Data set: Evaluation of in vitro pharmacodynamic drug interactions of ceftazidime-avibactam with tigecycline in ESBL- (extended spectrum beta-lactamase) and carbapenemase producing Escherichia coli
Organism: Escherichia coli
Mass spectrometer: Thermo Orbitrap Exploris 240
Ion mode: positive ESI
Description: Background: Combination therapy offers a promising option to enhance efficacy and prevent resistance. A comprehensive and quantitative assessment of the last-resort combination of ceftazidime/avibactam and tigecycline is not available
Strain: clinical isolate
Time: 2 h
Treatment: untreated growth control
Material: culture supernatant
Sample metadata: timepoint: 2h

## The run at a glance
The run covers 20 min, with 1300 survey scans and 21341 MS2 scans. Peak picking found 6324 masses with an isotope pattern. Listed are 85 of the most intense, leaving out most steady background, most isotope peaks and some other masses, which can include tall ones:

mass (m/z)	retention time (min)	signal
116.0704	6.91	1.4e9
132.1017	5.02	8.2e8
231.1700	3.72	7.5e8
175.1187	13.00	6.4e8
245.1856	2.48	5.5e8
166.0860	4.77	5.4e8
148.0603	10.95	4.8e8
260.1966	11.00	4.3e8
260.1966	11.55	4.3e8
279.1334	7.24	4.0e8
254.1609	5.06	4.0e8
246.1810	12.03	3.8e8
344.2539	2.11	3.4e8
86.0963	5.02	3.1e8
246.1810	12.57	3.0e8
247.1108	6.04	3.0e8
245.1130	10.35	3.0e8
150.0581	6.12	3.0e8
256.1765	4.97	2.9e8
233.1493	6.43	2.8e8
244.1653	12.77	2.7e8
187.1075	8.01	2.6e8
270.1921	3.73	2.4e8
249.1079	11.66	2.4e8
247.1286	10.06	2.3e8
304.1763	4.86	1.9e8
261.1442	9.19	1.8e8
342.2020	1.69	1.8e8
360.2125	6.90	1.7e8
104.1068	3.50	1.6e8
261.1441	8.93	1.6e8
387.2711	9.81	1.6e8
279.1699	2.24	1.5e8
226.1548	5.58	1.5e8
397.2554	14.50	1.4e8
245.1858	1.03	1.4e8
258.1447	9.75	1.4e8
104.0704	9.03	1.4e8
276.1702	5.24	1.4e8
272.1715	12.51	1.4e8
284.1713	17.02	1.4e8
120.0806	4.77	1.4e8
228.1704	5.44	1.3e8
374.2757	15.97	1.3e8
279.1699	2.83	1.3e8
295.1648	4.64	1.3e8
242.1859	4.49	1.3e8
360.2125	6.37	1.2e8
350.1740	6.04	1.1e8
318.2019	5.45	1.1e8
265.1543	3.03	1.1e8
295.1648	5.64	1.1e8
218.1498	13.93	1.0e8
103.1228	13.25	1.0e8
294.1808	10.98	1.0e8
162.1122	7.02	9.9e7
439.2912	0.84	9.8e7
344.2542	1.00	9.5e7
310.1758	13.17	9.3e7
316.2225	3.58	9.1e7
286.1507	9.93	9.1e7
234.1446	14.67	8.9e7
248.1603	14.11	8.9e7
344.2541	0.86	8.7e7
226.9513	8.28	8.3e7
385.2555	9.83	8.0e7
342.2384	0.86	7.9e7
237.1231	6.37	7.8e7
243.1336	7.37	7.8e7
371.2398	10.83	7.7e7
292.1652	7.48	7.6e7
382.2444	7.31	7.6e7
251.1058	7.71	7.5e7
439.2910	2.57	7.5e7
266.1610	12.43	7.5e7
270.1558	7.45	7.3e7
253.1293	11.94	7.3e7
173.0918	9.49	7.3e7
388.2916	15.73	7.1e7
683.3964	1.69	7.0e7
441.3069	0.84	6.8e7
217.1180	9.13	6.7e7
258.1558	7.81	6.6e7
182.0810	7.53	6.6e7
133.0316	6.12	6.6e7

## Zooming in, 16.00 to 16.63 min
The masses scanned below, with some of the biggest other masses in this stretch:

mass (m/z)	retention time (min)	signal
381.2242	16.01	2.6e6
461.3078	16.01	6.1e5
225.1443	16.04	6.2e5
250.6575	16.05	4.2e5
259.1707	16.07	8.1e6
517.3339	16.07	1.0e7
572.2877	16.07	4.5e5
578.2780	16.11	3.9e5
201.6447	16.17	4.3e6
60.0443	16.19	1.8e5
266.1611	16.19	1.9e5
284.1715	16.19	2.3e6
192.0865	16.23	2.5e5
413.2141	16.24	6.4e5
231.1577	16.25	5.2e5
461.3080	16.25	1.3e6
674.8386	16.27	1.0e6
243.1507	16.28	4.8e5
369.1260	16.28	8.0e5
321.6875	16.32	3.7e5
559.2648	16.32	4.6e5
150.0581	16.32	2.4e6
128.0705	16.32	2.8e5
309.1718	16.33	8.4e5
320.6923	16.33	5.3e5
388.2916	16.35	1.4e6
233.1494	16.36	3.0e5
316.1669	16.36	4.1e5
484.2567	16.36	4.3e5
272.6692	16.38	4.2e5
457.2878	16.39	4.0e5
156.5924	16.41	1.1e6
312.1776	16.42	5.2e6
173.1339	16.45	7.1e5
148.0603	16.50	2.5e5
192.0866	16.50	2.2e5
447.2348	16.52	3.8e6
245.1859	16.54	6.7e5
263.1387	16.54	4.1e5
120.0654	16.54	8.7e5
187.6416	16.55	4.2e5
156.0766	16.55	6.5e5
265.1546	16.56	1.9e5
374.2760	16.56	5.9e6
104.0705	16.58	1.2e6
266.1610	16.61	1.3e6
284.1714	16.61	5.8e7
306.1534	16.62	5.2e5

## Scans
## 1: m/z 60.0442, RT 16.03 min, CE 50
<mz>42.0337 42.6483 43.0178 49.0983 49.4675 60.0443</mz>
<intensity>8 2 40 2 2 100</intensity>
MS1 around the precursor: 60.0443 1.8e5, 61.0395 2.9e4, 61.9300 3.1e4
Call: Tentatively Acetamide, CC(N)=O or a related isomer (C2H5NO, [M+H]+). (p = 0.52). Class: Carboximidic acids and derivatives.
Fragment ions: 42.0337 C2H4N+ loss of H2O; 43.0178 C2H3O+ loss of NH3; 60.0443 precursor
Structure candidates for C2H5NO [M+H]+, most likely first: Acetamide, CC(N)=O 0.48; other 0.52

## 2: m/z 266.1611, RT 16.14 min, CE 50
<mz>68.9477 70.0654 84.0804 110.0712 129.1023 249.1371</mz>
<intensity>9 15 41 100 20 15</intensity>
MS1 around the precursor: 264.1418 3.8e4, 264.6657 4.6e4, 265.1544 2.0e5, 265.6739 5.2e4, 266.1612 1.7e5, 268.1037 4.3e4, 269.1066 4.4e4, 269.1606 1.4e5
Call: Composition C12H20N5O2+; not identified further. (p = 0.95). Class: Carboxylic acids and derivatives.
Fragment ions: 70.0654 C4H8N+; 84.0804 C5H10N+; 110.0712 C5H8N3+; 129.1023 C6H13N2O+

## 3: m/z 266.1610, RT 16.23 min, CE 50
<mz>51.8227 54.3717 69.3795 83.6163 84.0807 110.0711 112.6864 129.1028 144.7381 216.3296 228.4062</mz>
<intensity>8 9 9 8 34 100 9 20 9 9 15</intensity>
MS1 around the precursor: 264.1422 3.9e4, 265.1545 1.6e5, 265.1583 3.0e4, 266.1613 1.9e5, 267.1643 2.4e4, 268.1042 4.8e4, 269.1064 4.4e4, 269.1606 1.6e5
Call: Composition C12H20N5O2+; not identified further. (p = 0.95). Class: Carboxylic acids and derivatives.
Fragment ions: 84.0807 C5H10N+; 110.0711 C5H8N3+; 129.1028 C6H13N2O+

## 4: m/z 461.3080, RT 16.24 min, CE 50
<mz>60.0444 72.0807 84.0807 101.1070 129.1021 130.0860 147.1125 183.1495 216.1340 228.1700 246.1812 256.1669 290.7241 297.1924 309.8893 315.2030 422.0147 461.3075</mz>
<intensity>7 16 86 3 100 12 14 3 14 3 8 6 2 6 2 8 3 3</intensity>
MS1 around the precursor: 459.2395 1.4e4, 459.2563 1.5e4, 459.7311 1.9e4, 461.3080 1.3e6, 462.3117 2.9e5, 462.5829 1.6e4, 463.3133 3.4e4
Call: Ion C20H41N6O6+, likely [M+H]+ of C20H40N6O6; structure open. (p = 0.99). Class: Polypeptides.
Fragment ions: 60.0444 C2H6NO+; 72.0807 C4H10N+; 84.0807 C5H10N+; 129.1021 C6H13N2O+; 130.0860 C6H12NO2+; 147.1125 C6H15N2O2+; 216.1340 C9H18N3O3+; 246.1812 C11H24N3O3+; 297.1924 C14H25N4O3+; 315.2030 C14H27N4O4+; 461.3075 precursor
Structure candidates for C20H40N6O6 [M+H]+, most likely first: CC(C)C(NC(=O)C(CCCCN)NC(=O)C(N)CO)C(=O)NC(CCCCN)C(=O)O (in silico) 0.19; other 0.81

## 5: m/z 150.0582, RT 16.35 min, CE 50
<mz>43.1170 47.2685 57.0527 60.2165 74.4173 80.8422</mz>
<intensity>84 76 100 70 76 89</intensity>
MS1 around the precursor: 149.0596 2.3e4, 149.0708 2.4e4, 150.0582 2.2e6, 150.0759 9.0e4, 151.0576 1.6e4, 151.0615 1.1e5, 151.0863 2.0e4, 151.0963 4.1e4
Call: Composition C5H12NO2S+; not identified further. A better scan would help confirm this. Some main peaks are unassigned, so the spectrum may be mixed.

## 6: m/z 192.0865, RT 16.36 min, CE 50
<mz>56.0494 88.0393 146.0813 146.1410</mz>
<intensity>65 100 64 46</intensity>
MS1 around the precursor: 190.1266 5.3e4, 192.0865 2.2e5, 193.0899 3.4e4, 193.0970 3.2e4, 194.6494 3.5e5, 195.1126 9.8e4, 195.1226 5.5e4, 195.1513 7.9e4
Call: Composition C7H14NO5+; not identified further. (p = 1.00). Class: Carboxylic acids and derivatives.
Fragment ions: 56.0494 C3H6N+; 88.0393 C3H6NO2+; 146.0813 C6H12NO3+ loss of CH2O2
Structure candidates for C7H13NO5 [M+H]+, most likely first: 3,4-Dihydroxy-2-(hydroxymethyl)-1-pyrrolidineacetic acid, O=C(O)CN1CC(O)C(O)C1CO 0.04; 3-methoxy-2-(methoxycarbonylamino)butanoic acid, COC(=O)NC(C(=O)O)C(C)OC 0.03; COC1C(N)CC(O)OC1C(=O)O (in silico) 0.03; other 0.90

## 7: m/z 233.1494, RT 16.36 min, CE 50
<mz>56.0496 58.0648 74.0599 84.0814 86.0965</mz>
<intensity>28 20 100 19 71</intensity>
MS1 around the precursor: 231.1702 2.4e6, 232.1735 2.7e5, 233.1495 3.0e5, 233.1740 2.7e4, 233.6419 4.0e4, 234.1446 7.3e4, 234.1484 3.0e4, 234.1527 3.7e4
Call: Ion C10H21N2O4+, likely [M+H]+ of C10H20N2O4; structure open. (p = 0.90). Class: Carboxylic acids and derivatives.
Fragment ions: 56.0496 C3H6N+; 58.0648 C3H8N+; 74.0599 C3H8NO+; 84.0814 C5H10N+; 86.0965 C5H12N+
Structure candidates for C10H20N2O4 [M+H]+, most likely first: Threonylleucine, CC(C)CC(NC(=O)C(N)C(C)O)C(=O)O 0.29; other 0.71

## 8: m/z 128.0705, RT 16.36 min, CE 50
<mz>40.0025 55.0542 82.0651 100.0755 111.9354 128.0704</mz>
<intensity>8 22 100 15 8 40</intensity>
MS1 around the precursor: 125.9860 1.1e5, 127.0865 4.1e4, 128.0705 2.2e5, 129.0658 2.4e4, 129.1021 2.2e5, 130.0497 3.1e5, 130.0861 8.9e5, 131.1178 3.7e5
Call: Composition C6H10NO2+; not identified further. (p = 1.00).
Fragment ions: 55.0542 C4H7+ loss of C2H3NO2; 82.0651 C5H8N+ loss of CH2O2; 100.0755 C5H10NO+ loss of CO; 128.0704 precursor
Structure candidates, most likely first: O=C(O)C1=NCCCC1 as [M+H]+ 0.31; Isoguvacine, O=C(O)C1=CCNCC1 as [M+H]+ 0.07; O=C(O)C1CCC(O)CN1 as [M+H-H2O]+ 0.04; 4-Methylene-proline, C=C1CNC(C(=O)O)C1 as [M+H]+ 0.04; other 0.54

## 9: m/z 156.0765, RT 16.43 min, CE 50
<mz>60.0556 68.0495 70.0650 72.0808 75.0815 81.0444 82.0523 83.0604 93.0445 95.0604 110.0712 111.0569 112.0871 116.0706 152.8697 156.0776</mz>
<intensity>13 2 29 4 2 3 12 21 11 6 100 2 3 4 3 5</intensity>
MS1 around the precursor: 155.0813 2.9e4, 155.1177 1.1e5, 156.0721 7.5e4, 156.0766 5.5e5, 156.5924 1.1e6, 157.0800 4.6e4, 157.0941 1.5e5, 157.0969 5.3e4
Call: Level 3: C6H9N3O2 | [M+H]+ | histidine or isomer | NC(Cc1cnc[nH]1)C(=O)O. Class: Organic acids and derivatives / Carboxylic acids and derivatives.
Fragment ions: 68.0495 C4H6N+ loss of C2H4N2O2; 81.0444 C4H5N2+ loss of C2H5NO2; 83.0604 C4H7N2+ loss of C2H3NO2; 93.0445 C5H5N2+ loss of CH5NO2; 95.0604 C5H7N2+ loss of CH3NO2; 110.0712 C5H8N3+ loss of CH2O2; 156.0776 precursor

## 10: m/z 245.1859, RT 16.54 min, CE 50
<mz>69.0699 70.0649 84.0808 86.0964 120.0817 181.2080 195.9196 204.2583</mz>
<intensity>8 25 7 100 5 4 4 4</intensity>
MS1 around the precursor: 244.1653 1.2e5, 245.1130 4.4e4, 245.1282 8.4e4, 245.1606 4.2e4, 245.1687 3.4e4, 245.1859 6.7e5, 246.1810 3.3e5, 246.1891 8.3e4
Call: Tentatively H-Leu-Ile-OH, CCC(C)C(NC(=O)C(N)CC(C)C)C(=O)O or a related isomer (C12H24N2O3, [M+H]+). (p = 0.57). Class: Carboxylic acids and derivatives.
Fragment ions: 69.0699 C5H9+; 70.0649 C4H8N+; 84.0808 C5H10N+; 86.0964 C5H12N+

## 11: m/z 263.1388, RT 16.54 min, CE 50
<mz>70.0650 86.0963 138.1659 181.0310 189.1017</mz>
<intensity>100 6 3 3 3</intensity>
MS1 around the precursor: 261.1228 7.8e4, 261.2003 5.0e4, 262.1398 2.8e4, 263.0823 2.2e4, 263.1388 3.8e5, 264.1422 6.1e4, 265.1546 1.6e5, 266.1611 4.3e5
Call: Ion C14H19N2O3+, likely [M+H]+ of C14H18N2O3; structure open. (p = 0.72).
Fragment ions: 70.0650 C4H8N+; 86.0963 C5H12N+
Structure candidates for C14H18N2O3 [M+H]+, most likely first: Prolylyphenylalanine, O=C(O)C(Cc1ccccc1)NC(=O)C1CCCN1 0.27; other 0.73

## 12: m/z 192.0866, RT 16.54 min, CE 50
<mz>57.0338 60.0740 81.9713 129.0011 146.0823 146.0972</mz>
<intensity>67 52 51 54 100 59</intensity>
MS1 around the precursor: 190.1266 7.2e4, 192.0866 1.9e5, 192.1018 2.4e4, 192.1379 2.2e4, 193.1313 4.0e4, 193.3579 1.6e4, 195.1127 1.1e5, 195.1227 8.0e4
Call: Composition C7H14NO5+; not identified further. A better scan would help confirm this. Some main peaks are unassigned, so the spectrum may be mixed.

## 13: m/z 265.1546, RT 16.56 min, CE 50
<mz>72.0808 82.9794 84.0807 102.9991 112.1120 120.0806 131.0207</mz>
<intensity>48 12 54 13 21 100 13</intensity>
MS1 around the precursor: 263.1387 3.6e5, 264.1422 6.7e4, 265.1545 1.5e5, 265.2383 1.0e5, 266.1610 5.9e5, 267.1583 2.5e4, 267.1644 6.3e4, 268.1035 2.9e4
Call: Ion C14H21N2O3+, likely [M+H]+ of C14H20N2O3; structure open. (p = 0.84). Class: Carboxylic acids and derivatives.
Fragment ions: 72.0808 C4H10N+; 84.0807 C5H10N+; 112.1120 C7H14N+; 120.0806 C8H10N+
Structure candidates for C14H20N2O3 [M+H]+, most likely first: CC(C)C(NC(=O)CNCc1ccccc1)C(=O)O 0.13; other 0.87

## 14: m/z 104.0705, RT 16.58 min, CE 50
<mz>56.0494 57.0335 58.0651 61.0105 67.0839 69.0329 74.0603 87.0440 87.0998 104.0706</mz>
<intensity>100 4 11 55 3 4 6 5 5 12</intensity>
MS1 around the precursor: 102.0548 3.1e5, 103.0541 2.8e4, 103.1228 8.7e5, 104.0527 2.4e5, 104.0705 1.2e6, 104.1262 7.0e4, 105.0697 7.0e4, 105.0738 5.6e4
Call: Ion C4H10NO2+, likely [M+H]+ of C4H9NO2; structure open. (p = 0.86).
Fragment ions: 56.0494 C3H6N+ loss of CH4O2; 57.0335 C3H5O+ loss of CH5NO; 58.0651 C3H8N+ loss of CH2O2; 74.0603 C3H8NO+ loss of CH2O; 87.0440 C4H7O2+ loss of NH3; 104.0706 precursor
Structure candidates for C4H9NO2 [M+H]+, most likely first: (3-aminooxetan-3-yl)methanol, NC1(CO)COC1 0.11; other 0.89

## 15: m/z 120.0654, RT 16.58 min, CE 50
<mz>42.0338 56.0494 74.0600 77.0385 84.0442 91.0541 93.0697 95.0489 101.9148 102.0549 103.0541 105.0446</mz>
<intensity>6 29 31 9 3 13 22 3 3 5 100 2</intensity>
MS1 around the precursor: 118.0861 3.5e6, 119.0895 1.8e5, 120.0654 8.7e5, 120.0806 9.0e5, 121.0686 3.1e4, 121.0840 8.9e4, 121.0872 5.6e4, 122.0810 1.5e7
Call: Composition C4H10NO3+; not identified further. The spectrum may be mixed.

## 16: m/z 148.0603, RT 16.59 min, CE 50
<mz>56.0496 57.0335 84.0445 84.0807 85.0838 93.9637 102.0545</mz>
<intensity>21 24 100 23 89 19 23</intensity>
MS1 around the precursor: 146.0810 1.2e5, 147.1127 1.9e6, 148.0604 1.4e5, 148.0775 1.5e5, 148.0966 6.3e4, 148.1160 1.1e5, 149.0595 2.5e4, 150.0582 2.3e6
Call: Likely glutamic acid, NC(CCC(=O)O)C(=O)O (C5H9NO4, [M+H]+). (p = 0.89) Class: Carboxylic acids and derivatives. The spectrum may be mixed.
Fragment ions: 56.0496 C3H6N+ loss of C2H4O4; 57.0335 C3H5O+ loss of C2H5NO3; 84.0445 C4H6NO+ loss of CH2O2 + H2O; 102.0545 C4H8NO2+ loss of CH2O2
Structure candidates for C5H9NO4 [M+H]+, most likely first: glutamic acid, NC(CCC(=O)O)C(=O)O 0.89; other 0.11

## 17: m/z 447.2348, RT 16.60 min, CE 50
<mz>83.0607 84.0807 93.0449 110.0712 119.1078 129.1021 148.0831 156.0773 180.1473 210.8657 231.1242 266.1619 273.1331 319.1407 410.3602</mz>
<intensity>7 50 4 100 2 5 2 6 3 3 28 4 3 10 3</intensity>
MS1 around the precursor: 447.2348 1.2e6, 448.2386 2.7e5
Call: [M+H]+ of C21H30N6O5; probably NCCCCC(N)C(=O)NC(Cc1cnc[nH]1)C(=O)NC(Cc1ccc(O)cc1)C(=O)O or a near isomer. (p = 0.73). Class: Polypeptides.
Fragment ions: 83.0607 C4H7N2+; 84.0807 C5H10N+; 110.0712 C5H8N3+; 129.1021 C6H13N2O+; 156.0773 C6H10N3O2+; 231.1242 C12H15N4O+; 319.1407 C15H19N4O4+

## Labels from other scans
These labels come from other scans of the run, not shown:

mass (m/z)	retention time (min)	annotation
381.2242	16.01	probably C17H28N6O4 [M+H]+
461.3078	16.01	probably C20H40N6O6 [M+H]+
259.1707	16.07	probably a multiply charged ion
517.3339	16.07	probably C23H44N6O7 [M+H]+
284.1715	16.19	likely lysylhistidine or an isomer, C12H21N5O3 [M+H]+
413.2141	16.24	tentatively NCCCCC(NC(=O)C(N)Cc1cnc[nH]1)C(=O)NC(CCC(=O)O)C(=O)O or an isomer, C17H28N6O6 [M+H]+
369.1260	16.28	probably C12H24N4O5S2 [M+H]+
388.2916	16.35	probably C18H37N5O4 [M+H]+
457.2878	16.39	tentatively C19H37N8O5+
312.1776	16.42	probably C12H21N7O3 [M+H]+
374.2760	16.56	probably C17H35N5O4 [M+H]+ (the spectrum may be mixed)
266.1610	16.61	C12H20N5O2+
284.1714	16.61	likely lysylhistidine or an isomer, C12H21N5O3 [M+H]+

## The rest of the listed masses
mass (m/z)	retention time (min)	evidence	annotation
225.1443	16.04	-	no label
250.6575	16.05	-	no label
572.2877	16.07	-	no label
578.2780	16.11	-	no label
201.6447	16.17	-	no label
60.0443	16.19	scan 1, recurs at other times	tentatively Acetamide or an isomer, C2H5NO [M+H]+ (perhaps background, or a peak's tail)
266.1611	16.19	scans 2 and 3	C12H20N5O2+
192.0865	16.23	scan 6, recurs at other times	C7H14NO5+ (perhaps background, or a peak's tail)
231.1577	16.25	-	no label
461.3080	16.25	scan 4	probably C20H40N6O6 [M+H]+
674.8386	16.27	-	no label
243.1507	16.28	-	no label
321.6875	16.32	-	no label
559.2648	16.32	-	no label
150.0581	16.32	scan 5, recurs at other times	probably C5H12NO2S+ (the spectrum may be mixed) (perhaps background, or a peak's tail)
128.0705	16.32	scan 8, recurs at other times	C6H10NO2+ (perhaps background, or a peak's tail)
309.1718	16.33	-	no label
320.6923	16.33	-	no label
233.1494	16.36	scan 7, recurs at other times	probably C10H20N2O4 [M+H]+ (perhaps background, or a peak's tail)
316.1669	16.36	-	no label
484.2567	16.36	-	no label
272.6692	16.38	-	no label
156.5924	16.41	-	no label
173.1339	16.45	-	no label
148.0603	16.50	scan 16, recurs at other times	likely glutamic acid, C5H9NO4 [M+H]+ (the spectrum may be mixed) (perhaps background, or a peak's tail)
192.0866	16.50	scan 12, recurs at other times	probably C7H14NO5+ (the spectrum may be mixed) (perhaps background, or a peak's tail)
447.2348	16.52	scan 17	likely NCCCCC(N)C(=O)NC(Cc1cnc[nH]1)C(=O)NC(Cc1ccc(O)cc1)C(=O)O or an isomer, C21H30N6O5 [M+H]+
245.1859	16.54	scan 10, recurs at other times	tentatively H-Leu-Ile-OH or an isomer, C12H24N2O3 [M+H]+ (perhaps background, or a peak's tail)
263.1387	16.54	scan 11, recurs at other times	probably C14H18N2O3 [M+H]+ (perhaps background, or a peak's tail)
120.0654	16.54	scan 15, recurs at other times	probably C4H10NO3+ (the spectrum may be mixed) (perhaps background, or a peak's tail)
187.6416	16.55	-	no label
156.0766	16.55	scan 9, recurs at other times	tentatively histidine or an isomer, C6H9N3O2 [M+H]+ (perhaps background, or a peak's tail)
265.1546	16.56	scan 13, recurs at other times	probably C14H20N2O3 [M+H]+ (perhaps background, or a peak's tail)
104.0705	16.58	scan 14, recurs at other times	probably C4H9NO2 [M+H]+ (perhaps background, or a peak's tail)
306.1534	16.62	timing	probably [M+Na]+ of the molecule that gives 284.1714 (likely lysylhistidine or an isomer)

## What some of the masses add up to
- At 16.61 min, 2 masses probably come from one molecule, likely lysylhistidine or an isomer (C12H21N5O3): 284.1714 [M+H]+ and 306.1534 [M+Na]+.